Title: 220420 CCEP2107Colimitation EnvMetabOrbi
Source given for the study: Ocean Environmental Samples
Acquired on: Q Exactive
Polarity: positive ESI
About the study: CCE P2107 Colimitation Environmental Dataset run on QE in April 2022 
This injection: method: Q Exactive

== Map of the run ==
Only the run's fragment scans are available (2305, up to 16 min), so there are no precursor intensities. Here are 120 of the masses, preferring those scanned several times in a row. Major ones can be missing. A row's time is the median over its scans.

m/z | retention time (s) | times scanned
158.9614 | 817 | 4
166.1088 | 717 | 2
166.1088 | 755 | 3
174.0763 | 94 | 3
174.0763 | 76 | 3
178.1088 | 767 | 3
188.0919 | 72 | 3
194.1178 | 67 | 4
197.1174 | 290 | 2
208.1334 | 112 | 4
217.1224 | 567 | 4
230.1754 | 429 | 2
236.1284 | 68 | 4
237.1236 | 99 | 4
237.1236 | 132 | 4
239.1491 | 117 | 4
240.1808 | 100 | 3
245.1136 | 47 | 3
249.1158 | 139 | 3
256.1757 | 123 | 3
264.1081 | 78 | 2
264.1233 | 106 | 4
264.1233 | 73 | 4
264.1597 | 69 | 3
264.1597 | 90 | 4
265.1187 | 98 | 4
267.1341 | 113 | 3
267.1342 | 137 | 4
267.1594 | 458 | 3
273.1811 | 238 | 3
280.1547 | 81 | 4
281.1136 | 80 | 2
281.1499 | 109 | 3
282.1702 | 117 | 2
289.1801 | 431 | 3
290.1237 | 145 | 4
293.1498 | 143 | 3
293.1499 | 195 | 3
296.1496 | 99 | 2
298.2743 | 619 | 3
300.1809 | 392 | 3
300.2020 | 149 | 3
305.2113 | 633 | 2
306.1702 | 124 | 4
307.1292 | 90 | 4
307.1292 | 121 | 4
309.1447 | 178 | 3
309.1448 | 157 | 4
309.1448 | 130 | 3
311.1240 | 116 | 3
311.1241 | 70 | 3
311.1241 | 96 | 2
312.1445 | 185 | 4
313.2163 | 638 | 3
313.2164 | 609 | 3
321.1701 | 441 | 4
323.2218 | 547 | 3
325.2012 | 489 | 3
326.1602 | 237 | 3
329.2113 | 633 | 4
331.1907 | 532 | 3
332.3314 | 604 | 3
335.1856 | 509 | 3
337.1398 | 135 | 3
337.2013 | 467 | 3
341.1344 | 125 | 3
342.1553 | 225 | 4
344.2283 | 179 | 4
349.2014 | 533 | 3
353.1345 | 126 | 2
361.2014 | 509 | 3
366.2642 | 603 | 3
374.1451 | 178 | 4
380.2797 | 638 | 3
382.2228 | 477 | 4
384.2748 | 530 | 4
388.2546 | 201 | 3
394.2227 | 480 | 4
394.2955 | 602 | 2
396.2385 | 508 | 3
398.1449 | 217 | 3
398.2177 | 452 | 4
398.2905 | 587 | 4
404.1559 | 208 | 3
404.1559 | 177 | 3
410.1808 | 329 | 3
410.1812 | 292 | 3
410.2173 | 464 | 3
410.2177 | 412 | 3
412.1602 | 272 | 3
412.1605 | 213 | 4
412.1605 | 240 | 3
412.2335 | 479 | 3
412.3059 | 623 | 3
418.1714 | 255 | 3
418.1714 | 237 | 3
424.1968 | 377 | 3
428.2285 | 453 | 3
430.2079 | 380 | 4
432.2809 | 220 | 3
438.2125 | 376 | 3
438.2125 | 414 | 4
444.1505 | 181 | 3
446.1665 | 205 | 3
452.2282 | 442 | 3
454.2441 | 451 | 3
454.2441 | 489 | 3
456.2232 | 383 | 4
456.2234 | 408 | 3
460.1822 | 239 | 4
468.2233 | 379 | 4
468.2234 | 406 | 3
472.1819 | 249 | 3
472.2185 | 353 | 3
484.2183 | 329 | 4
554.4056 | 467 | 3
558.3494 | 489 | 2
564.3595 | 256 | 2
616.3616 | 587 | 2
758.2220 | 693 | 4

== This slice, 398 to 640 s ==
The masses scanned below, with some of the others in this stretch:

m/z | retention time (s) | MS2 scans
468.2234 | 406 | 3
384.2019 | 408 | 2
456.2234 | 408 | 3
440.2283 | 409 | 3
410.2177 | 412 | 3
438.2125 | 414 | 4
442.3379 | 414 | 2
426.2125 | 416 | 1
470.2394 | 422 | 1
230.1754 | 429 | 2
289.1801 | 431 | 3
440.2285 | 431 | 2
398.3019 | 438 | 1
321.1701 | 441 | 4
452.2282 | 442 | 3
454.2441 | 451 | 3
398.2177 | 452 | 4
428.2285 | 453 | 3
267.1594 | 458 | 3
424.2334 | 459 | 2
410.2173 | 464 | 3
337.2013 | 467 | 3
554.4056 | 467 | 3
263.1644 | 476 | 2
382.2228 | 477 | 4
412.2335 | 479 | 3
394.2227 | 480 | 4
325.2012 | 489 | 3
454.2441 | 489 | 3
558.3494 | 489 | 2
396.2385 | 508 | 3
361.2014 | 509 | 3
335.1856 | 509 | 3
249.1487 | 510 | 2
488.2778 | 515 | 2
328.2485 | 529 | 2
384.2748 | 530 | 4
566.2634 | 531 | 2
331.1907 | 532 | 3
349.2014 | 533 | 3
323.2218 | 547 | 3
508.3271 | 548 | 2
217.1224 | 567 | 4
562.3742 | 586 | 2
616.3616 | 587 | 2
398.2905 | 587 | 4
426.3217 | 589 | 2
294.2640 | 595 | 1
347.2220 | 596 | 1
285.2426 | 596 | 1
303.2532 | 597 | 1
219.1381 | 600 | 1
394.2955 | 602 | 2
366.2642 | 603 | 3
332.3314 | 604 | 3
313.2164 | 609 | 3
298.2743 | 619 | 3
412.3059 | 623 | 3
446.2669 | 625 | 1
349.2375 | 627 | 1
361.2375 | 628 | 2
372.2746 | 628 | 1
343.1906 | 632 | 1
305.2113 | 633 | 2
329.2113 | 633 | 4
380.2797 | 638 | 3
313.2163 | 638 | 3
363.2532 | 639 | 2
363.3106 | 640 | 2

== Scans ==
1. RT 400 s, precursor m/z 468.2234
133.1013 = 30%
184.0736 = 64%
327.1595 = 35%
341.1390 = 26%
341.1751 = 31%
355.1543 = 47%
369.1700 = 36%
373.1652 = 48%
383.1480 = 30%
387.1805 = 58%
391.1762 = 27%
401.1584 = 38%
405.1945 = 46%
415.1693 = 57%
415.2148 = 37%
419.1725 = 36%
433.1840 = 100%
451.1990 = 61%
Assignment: By mass alone: 133.1013 C10H13+. No confident formula. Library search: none.

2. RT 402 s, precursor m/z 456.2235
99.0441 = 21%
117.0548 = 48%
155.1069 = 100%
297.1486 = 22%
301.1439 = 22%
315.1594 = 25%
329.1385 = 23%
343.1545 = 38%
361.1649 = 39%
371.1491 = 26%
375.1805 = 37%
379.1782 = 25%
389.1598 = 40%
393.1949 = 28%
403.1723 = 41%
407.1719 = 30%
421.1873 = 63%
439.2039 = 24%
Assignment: C22H34NO9+; most likely C22H30O9 as [M+NH4]+. No structure assigned. (p = 0.89).
Assigned peaks:
99.0441 = C5H7O2+
117.0548 = C5H9O3+
155.1069 = C9H15O2+
297.1486 = C19H21O3+
315.1594 = C19H23O4+
329.1385 = C19H21O5+
343.1545 = C20H23O5+
361.1649 = C20H25O6+
371.1491 = C21H23O6+
375.1805 = C21H27O6+
389.1598 = C21H25O7+
421.1873 = C22H29O8+

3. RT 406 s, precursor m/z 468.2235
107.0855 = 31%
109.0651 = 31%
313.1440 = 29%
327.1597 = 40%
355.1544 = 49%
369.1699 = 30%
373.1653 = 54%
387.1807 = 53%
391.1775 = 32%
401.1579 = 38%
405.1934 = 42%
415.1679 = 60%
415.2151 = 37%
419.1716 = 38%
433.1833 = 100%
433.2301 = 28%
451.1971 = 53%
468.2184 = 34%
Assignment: C23H34NO9+; most likely C23H30O9 as [M+NH4]+. No structure assigned. (p = 0.95).
Assigned peaks:
107.0855 = C8H11+
109.0651 = C7H9O+
327.1597 = C20H23O4+
355.1544 = C21H23O5+
369.1699 = C22H25O5+
373.1653 = C21H25O6+
387.1807 = C22H27O6+
419.1716 = C22H27O8+
451.1971 = C23H31O9+
468.2184 = C23H34NO9+ (precursor)

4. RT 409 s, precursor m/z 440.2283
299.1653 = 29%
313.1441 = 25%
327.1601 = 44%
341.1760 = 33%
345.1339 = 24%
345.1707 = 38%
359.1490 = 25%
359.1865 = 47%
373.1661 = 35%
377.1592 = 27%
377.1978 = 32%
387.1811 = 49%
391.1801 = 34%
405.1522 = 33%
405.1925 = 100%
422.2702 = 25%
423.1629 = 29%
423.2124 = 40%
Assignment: C22H34NO8+; most likely C22H30O8 as [M+NH4]+. No structure assigned. (p = 0.98).
Assigned peaks:
299.1653 = C19H23O3+
313.1441 = C19H21O4+
327.1601 = C20H23O4+
341.1760 = C21H25O4+
345.1339 = C19H21O6+
345.1707 = C20H25O5+
359.1490 = C20H23O6+
359.1865 = C21H27O5+
373.1661 = C21H25O6+
377.1592 = C20H25O7+
387.1811 = C22H27O6+

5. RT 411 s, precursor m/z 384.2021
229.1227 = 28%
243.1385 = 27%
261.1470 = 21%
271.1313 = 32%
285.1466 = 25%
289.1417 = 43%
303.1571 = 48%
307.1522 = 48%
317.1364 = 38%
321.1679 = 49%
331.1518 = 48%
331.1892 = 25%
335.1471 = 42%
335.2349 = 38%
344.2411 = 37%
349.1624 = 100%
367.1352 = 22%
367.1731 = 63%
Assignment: Ion formula C19H30NO7+; adduct and structure open. This scan alone may not settle the call.

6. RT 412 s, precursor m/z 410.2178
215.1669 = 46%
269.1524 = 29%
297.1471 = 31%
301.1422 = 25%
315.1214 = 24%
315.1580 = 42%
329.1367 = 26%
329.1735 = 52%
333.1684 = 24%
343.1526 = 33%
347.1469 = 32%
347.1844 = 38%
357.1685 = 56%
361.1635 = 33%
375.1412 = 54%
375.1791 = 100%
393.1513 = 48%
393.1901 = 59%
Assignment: Ion formula C21H32NO7+; adduct and structure open. This scan alone may not settle the call.

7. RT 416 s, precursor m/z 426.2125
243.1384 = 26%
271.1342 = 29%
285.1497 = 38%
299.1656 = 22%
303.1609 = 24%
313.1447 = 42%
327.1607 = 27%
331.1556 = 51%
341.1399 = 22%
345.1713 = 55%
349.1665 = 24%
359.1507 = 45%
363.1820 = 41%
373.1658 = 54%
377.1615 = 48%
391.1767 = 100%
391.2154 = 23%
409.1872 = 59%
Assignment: C21H32NO8+; most likely C21H28O8 as [M+NH4]+. No structure assigned. This scan alone may not settle the call. (p = 0.91).
Assigned peaks:
243.1384 = C16H19O2+
285.1497 = C18H21O3+
313.1447 = C19H21O4+
373.1658 = C21H25O6+
391.1767 = C21H27O7+
409.1872 = C21H29O8+

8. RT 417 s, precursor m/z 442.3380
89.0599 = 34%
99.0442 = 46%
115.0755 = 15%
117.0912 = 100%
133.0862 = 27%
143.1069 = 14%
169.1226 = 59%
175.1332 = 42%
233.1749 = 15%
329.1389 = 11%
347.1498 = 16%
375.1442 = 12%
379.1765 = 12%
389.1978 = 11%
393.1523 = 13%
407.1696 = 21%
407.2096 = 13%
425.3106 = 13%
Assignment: [M+NH4]+ of C21H44O8; a weak lead is PPG (7), CC(O)COC(C)COC(C)COC(C)COC(C)COC(C)COC(C)CO or something close to it. (p = 0.55).
Possible structures for C21H44O8 [M+NH4]+ (probability):
PPG (7), CC(O)COC(C)COC(C)COC(C)COC(C)COC(C)COC(C)CO: 0.08
OCCCOCCCOCCCOCCCOCCCOCCCOCCCO: 0.03
none of these: 0.89
Assigned peaks:
89.0599 = C4H9O2+
99.0442 = C5H7O2+
115.0755 = C6H11O2+
117.0912 = C6H13O2+
133.0862 = C6H13O3+
143.1069 = C8H15O2+
169.1226 = C10H17O2+
175.1332 = C9H19O3+
233.1749 = C12H25O4+
425.3106 = C21H45O8+

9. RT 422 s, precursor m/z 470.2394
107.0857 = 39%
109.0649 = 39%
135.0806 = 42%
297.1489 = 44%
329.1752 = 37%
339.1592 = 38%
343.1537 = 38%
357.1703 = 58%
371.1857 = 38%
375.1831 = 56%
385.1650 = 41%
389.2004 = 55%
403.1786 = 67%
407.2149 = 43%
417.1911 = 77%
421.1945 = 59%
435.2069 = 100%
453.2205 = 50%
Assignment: Ion formula C23H36NO9+; adduct and structure open. (p = 1.00).
Assigned peaks:
107.0857 = C8H11+
109.0649 = C7H9O+
135.0806 = C9H11O+
329.1752 = C20H25O4+
339.1592 = C21H23O4+
343.1537 = C20H23O5+
357.1703 = C21H25O5+
371.1857 = C22H27O5+
385.1650 = C22H25O6+
417.1911 = C23H29O7+

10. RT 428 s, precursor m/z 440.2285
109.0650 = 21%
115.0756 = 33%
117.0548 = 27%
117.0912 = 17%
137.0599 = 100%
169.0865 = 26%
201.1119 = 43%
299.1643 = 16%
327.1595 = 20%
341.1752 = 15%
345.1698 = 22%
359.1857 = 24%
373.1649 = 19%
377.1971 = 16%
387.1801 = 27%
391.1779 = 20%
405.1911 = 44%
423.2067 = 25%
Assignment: C22H34NO8+; most likely C22H30O8 as [M+NH4]+. No structure assigned. (p = 0.89).
Assigned peaks:
109.0650 = C7H9O+
115.0756 = C6H11O2+
117.0548 = C5H9O3+
117.0912 = C6H13O2+
137.0599 = C8H9O2+
169.0865 = C9H13O3+
201.1119 = C10H17O4+
299.1643 = C19H23O3+
327.1595 = C20H23O4+
341.1752 = C21H25O4+
345.1698 = C20H25O5+
359.1857 = C21H27O5+
373.1649 = C21H25O6+
377.1971 = C21H29O6+
387.1801 = C22H27O6+
405.1911 = C22H29O7+

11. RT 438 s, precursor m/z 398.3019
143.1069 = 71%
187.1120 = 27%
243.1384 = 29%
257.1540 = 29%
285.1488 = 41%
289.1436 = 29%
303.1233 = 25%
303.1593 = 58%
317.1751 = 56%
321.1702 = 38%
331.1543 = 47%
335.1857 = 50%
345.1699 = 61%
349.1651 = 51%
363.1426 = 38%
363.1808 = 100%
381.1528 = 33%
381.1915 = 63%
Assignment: By mass alone: 143.1069 C8H15O2+. No confident formula. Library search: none.

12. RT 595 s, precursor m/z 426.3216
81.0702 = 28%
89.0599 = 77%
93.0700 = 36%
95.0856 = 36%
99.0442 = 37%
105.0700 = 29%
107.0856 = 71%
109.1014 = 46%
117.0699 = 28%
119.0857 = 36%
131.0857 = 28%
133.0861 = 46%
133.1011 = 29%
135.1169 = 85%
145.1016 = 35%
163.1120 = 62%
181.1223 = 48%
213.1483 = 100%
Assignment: C24H44NO5+; most likely C24H40O5 as [M+NH4]+. No structure assigned. (p = 0.95).
Assigned peaks:
81.0702 = C6H9+
93.0700 = C7H9+
95.0856 = C7H11+
99.0442 = C5H7O2+
105.0700 = C8H9+
107.0856 = C8H11+
109.1014 = C8H13+
117.0699 = C9H9+
119.0857 = C9H11+
131.0857 = C10H11+
133.1011 = C10H13+
135.1169 = C10H15+
145.1016 = C11H13+
163.1120 = C11H15O+
181.1223 = C11H17O2+
213.1483 = C12H21O3+

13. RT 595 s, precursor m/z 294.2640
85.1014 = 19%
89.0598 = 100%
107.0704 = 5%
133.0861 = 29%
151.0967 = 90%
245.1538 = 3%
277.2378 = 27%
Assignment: C15H36NO4+; most likely C15H32O4 as [M+NH4]+. No structure assigned. (p = 0.99). Likely class: Organooxygen compounds.
Possible structures for C15H32O4 [M+NH4]+ (probability):
2-[2-(2-nonoxyethoxy)ethoxy]ethanol, CCCCCCCCCOCCOCCOCCO: 0.45
2-[2-[2-(7-methyloctoxy)ethoxy]ethoxy]ethanol, CC(C)CCCCCCOCCOCCOCCO: 0.04
none of these: 0.51
Assigned peaks:
85.1014 = C6H13+
107.0704 = C4H11O3+
151.0967 = C6H15O4+
277.2378 = C15H33O4+

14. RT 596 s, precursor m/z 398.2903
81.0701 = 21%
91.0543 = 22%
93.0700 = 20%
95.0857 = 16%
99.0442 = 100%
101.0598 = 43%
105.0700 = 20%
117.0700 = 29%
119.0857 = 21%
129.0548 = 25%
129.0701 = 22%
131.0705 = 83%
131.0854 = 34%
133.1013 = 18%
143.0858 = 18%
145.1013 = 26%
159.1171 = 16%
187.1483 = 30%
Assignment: Ion formula C22H40NO5+; adduct and structure open. (p = 1.00). Likely class: Fatty Acyls.
Assigned peaks:
81.0701 = C6H9+
91.0543 = C7H7+
93.0700 = C7H9+
95.0857 = C7H11+
99.0442 = C5H7O2+
101.0598 = C5H9O2+
105.0700 = C8H9+
117.0700 = C9H9+
119.0857 = C9H11+
129.0548 = C6H9O3+
129.0701 = C10H9+
131.0705 = C6H11O3+
131.0854 = C10H11+
133.1013 = C10H13+
143.0858 = C11H11+
145.1013 = C11H13+
159.1171 = C12H15+
187.1483 = C14H19+

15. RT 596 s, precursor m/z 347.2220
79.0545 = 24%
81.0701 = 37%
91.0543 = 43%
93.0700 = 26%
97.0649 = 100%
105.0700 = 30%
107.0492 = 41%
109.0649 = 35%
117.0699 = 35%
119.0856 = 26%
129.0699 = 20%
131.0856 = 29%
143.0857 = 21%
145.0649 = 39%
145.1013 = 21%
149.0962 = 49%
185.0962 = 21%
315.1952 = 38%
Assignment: C21H31O4+; most likely C21H30O4 as [M+H]+. No structure assigned. (p = 0.83).
Assigned peaks:
79.0545 = C6H7+
81.0701 = C6H9+
91.0543 = C7H7+
93.0700 = C7H9+
97.0649 = C6H9O+
105.0700 = C8H9+
107.0492 = C7H7O+
109.0649 = C7H9O+
117.0699 = C9H9+
119.0856 = C9H11+
129.0699 = C10H9+
131.0856 = C10H11+
143.0857 = C11H11+
145.0649 = C10H9O+
145.1013 = C11H13+
149.0962 = C10H13O+
185.0962 = C13H13O+
315.1952 = C20H27O3+

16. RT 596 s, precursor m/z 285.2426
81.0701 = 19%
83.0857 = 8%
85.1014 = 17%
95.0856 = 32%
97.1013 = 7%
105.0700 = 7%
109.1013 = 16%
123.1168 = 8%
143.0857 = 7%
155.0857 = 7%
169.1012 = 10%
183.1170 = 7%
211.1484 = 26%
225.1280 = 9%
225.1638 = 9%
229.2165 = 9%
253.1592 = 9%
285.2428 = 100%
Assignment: Ion formula C17H33O3+; adduct and structure open. May be an in-source fragment. (p = 0.93).
Assigned peaks:
81.0701 = C6H9+
83.0857 = C6H11+
85.1014 = C6H13+
95.0856 = C7H11+
97.1013 = C7H13+
105.0700 = C8H9+
109.1013 = C8H13+
123.1168 = C9H15+
229.2165 = C14H29O2+
285.2428 = C17H33O3+ (precursor)

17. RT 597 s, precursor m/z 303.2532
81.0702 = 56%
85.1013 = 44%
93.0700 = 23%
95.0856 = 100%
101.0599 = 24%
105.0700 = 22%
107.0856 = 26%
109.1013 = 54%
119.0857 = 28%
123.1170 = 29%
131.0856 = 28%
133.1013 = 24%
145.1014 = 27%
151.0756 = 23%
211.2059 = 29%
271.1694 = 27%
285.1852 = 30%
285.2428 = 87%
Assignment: A weak lead: MG 14:0, C17H34O4, [M+H]+. (p = 0.61).
Assigned peaks:
81.0702 = C6H9+
85.1013 = C6H13+
93.0700 = C7H9+
95.0856 = C7H11+
101.0599 = C5H9O2+
105.0700 = C8H9+
107.0856 = C8H11+
109.1013 = C8H13+
119.0857 = C9H11+
123.1170 = C9H15+
131.0856 = C10H11+
133.1013 = C10H13+
145.1014 = C11H13+
211.2059 = C14H27O+
285.2428 = C17H33O3+

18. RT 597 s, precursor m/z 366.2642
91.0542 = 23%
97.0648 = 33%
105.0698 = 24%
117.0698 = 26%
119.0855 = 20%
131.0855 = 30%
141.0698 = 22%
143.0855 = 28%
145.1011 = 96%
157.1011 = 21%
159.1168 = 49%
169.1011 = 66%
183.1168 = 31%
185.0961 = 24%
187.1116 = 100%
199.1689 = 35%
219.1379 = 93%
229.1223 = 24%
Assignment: Ion formula C21H36NO4+; adduct and structure open. (p = 0.98).
Assigned peaks:
91.0542 = C7H7+
97.0648 = C6H9O+
105.0698 = C8H9+
117.0698 = C9H9+
119.0855 = C9H11+
131.0855 = C10H11+
141.0698 = C11H9+
143.0855 = C11H11+
145.1011 = C11H13+
157.1011 = C12H13+
159.1168 = C12H15+
169.1011 = C13H13+
183.1168 = C14H15+
185.0961 = C13H13O+
187.1116 = C13H15O+
199.1689 = C12H23O2+
219.1379 = C14H19O2+

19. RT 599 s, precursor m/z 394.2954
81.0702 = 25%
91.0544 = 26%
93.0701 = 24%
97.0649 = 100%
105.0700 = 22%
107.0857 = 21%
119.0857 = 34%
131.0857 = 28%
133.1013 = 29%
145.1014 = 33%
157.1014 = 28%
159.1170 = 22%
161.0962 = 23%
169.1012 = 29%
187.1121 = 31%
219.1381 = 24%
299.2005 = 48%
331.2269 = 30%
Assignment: Ion formula C23H40NO4+; adduct and structure open. (p = 0.91).
Assigned peaks:
81.0702 = C6H9+
91.0544 = C7H7+
93.0701 = C7H9+
97.0649 = C6H9O+
105.0700 = C8H9+
107.0857 = C8H11+
119.0857 = C9H11+
131.0857 = C10H11+
133.1013 = C10H13+
145.1014 = C11H13+
157.1014 = C12H13+
159.1170 = C12H15+
161.0962 = C11H13O+
169.1012 = C13H13+
187.1121 = C13H15O+
219.1381 = C14H19O2+
299.2005 = C20H27O2+
331.2269 = C21H31O3+

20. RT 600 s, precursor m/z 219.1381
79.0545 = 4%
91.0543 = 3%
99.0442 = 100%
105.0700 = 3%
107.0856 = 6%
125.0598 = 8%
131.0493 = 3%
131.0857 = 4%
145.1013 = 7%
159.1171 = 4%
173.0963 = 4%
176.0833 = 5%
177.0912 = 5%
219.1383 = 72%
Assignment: Ion formula C14H19O2+; adduct and structure open. (p = 0.99).
Assigned peaks:
99.0442 = C5H7O2+
107.0856 = C8H11+
125.0598 = C7H9O2+
145.1013 = C11H13+
173.0963 = C12H13O+
177.0912 = C11H13O2+
219.1383 = C14H19O2+ (precursor)

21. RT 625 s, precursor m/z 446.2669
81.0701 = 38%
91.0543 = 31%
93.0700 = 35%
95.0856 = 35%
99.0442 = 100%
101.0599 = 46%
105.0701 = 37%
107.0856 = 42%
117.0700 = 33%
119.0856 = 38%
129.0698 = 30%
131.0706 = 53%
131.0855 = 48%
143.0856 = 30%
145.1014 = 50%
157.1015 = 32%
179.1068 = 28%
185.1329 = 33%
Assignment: By mass alone: 157.1015 C12H13+, 145.1014 C11H13+, 143.0856 C11H11+, 131.0855 C10H11+, 131.0706 C6H11O3+, 129.0698 C10H9+, 119.0856 C9H11+, 117.0700 C9H9+, 107.0856 C8H11+, 105.0701 C8H9+, 101.0599 C5H9O2+, 99.0442 C5H7O2+, 95.0856 C7H11+, 93.0700 C7H9+, 91.0543 C7H7+, 81.0701 C6H9+. Commonly read as 91.0543 (benzyl or tropylium), though other structures fit. Candidate ion formulas, none certain: C22H41NO6P+, score 0.49. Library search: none.

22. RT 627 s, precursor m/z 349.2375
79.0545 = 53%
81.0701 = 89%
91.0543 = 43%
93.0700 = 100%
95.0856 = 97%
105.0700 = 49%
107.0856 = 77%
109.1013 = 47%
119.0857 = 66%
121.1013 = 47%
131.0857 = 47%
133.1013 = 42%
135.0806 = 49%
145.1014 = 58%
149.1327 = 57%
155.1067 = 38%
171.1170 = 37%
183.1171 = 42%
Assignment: C21H33O4+; most likely C21H32O4 as [M+H]+. No structure assigned. (p = 0.80).
Assigned peaks:
79.0545 = C6H7+
81.0701 = C6H9+
91.0543 = C7H7+
93.0700 = C7H9+
95.0856 = C7H11+
105.0700 = C8H9+
107.0856 = C8H11+
109.1013 = C8H13+
119.0857 = C9H11+
121.1013 = C9H13+
131.0857 = C10H11+
133.1013 = C10H13+
135.0806 = C9H11O+
145.1014 = C11H13+
149.1327 = C11H17+
155.1067 = C9H15O2+
171.1170 = C13H15+
183.1171 = C14H15+

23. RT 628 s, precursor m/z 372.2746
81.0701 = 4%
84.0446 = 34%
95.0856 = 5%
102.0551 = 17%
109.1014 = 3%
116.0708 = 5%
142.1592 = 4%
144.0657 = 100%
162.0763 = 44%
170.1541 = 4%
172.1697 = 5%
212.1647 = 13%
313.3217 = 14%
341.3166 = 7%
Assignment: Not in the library, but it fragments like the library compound (CCCCCCCCCCCCCC(=O)NC(CCC(=O)O)C(=O)O) offset by +14.0157 = +CH2. Ion C20H38NO5+, neutral C20H37NO5. Suggests one more CH2 (methylated form or homolog). Treat the relationship as a lead only.
Assigned peaks:
81.0701 = C6H9+
84.0446 = C4H6NO+
95.0856 = C7H11+
102.0551 = C4H8NO2+
109.1014 = C8H13+
116.0708 = C5H10NO2+
144.0657 = C6H10NO3+
162.0763 = C6H12NO4+

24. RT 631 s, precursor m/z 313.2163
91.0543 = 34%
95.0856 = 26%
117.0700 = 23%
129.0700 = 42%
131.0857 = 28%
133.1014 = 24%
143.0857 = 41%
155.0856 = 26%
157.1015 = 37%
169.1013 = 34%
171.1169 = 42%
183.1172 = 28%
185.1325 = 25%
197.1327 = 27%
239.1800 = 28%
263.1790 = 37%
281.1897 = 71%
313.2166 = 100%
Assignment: Ion formula C21H29O2+; adduct and structure open. (p = 1.00).
Assigned peaks:
91.0543 = C7H7+
95.0856 = C7H11+
117.0700 = C9H9+
129.0700 = C10H9+
131.0857 = C10H11+
133.1014 = C10H13+
143.0857 = C11H11+
155.0856 = C12H11+
157.1015 = C12H13+
169.1013 = C13H13+
171.1169 = C13H15+
183.1172 = C14H15+
185.1325 = C14H17+
197.1327 = C15H17+
239.1800 = C18H23+
263.1790 = C20H23+
281.1897 = C20H25O+
313.2166 = C21H29O2+ (precursor)

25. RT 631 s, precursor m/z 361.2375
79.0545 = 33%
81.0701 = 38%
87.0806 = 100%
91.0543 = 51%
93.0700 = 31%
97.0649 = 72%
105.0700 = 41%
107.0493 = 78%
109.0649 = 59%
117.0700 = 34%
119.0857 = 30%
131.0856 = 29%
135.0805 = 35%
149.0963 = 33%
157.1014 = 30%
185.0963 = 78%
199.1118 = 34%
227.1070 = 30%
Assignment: Ion formula C22H33O4+; adduct and structure open. (p = 1.00).
Assigned peaks:
79.0545 = C6H7+
81.0701 = C6H9+
87.0806 = C5H11O+
91.0543 = C7H7+
93.0700 = C7H9+
97.0649 = C6H9O+
105.0700 = C8H9+
107.0493 = C7H7O+
109.0649 = C7H9O+
117.0700 = C9H9+
119.0857 = C9H11+
131.0856 = C10H11+
135.0805 = C9H11O+
149.0963 = C10H13O+
157.1014 = C12H13+
185.0963 = C13H13O+
199.1118 = C14H15O+

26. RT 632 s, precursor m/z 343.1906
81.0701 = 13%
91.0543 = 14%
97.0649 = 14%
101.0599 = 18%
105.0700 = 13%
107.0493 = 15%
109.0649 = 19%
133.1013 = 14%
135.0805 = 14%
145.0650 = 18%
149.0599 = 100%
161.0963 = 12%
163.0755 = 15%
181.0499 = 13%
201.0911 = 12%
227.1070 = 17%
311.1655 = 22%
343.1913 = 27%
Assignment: Ion formula C21H27O4+; adduct and structure open. (p = 1.00).
Assigned peaks:
81.0701 = C6H9+
91.0543 = C7H7+
97.0649 = C6H9O+
101.0599 = C5H9O2+
105.0700 = C8H9+
107.0493 = C7H7O+
109.0649 = C7H9O+
133.1013 = C10H13+
135.0805 = C9H11O+
145.0650 = C10H9O+
149.0599 = C9H9O2+
161.0963 = C11H13O+
163.0755 = C10H11O2+
181.0499 = C9H9O4+
201.0911 = C13H13O2+
227.1070 = C15H15O2+
311.1655 = C20H23O3+
343.1913 = C21H27O4+ (precursor)

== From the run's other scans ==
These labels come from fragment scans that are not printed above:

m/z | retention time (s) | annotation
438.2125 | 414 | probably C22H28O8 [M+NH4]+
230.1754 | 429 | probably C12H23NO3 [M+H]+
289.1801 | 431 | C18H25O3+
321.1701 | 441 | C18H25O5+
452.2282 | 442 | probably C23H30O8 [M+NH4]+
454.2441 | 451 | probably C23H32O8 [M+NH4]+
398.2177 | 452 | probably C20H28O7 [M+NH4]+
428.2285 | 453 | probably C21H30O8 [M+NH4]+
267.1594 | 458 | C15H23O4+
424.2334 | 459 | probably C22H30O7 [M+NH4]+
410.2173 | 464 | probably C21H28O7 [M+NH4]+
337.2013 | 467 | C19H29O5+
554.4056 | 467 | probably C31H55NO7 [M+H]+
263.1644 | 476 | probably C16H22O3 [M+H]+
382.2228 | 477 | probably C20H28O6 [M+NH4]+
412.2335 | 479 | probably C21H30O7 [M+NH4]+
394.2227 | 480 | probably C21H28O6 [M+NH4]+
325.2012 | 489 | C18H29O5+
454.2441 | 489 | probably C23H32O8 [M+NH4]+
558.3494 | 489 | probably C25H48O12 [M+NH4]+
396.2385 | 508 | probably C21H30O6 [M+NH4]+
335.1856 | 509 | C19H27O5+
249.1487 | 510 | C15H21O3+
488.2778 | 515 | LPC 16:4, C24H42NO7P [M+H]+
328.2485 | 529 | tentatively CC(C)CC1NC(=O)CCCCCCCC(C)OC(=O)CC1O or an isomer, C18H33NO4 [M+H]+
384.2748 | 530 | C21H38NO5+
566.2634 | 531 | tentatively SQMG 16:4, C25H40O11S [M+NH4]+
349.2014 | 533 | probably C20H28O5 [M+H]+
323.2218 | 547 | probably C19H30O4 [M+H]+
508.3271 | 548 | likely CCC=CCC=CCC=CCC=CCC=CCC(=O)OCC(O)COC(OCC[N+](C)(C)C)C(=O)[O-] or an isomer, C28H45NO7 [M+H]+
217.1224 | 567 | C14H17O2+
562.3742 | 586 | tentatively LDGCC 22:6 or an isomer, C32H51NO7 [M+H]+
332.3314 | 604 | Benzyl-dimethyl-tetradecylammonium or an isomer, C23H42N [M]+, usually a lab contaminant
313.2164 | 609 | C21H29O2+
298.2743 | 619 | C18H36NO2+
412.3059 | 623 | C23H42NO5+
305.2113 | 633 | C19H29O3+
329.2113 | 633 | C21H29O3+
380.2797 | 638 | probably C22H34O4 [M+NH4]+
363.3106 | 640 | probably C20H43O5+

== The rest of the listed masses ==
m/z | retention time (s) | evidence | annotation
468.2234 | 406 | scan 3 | probably C23H30O9 [M+NH4]+
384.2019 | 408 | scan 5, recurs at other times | probably C19H30NO7+ (perhaps background, or a peak's tail)
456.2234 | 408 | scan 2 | probably C22H30O9 [M+NH4]+
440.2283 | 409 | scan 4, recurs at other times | probably C22H30O8 [M+NH4]+ (perhaps background, or a peak's tail)
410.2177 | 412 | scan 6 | probably C21H32NO7+
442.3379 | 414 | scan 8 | tentatively PPG (7) or an isomer, C21H44O8 [M+NH4]+, usually a lab contaminant
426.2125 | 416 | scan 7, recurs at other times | probably C21H28O8 [M+NH4]+ (perhaps background, or a peak's tail)
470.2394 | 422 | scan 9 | C23H36NO9+
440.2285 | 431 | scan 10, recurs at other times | probably C22H30O8 [M+NH4]+ (perhaps background, or a peak's tail)
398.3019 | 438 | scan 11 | unlabelled
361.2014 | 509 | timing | probably [M+H-H2O]+ of the molecule that gives 396.2385 (C21H30O6)
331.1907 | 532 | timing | probably [M+H-H2O]+ of the molecule that gives 349.2014 (C20H28O5)
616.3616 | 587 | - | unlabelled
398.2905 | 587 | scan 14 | C22H40NO5+
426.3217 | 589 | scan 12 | probably C24H40O5 [M+NH4]+
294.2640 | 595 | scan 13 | probably C15H32O4 [M+NH4]+
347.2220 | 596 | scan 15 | probably C21H30O4 [M+H]+
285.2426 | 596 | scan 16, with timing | probably [M+H-H2O]+ of the molecule that gives 303.2532 (tentatively MG 14:0)
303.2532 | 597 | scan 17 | tentatively MG 14:0, C17H34O4 [M+H]+
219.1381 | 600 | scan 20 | C14H19O2+
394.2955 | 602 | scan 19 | C23H40NO4+
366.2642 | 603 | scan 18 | C21H36NO4+
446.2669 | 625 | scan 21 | unlabelled
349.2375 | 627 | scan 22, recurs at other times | probably C21H32O4 [M+H]+ (perhaps background, or a peak's tail)
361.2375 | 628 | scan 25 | C22H33O4+
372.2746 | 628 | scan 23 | C20H38NO5+
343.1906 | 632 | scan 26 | C21H27O4+
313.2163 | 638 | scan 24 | C21H29O2+
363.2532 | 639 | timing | probably [M+H]+ of the molecule that gives 380.2797 (C22H34O4)

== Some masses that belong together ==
- At 508 s, 2 masses probably come from one molecule, C21H30O6: 396.2385 [M+NH4]+ and 361.2014 [M+H-H2O]+.
- At 533 s, 2 masses probably come from one molecule, C20H28O5: 349.2014 [M+H]+ and 331.1907 [M+H-H2O]+.
- At 597 s, 2 masses probably come from one molecule, tentatively MG 14:0 (C17H34O4): 303.2532 [M+H]+ and 285.2426 [M+H-H2O]+.
- At 638 s, 2 masses probably come from one molecule, C22H34O4: 380.2797 [M+NH4]+ and 363.2532 [M+H]+.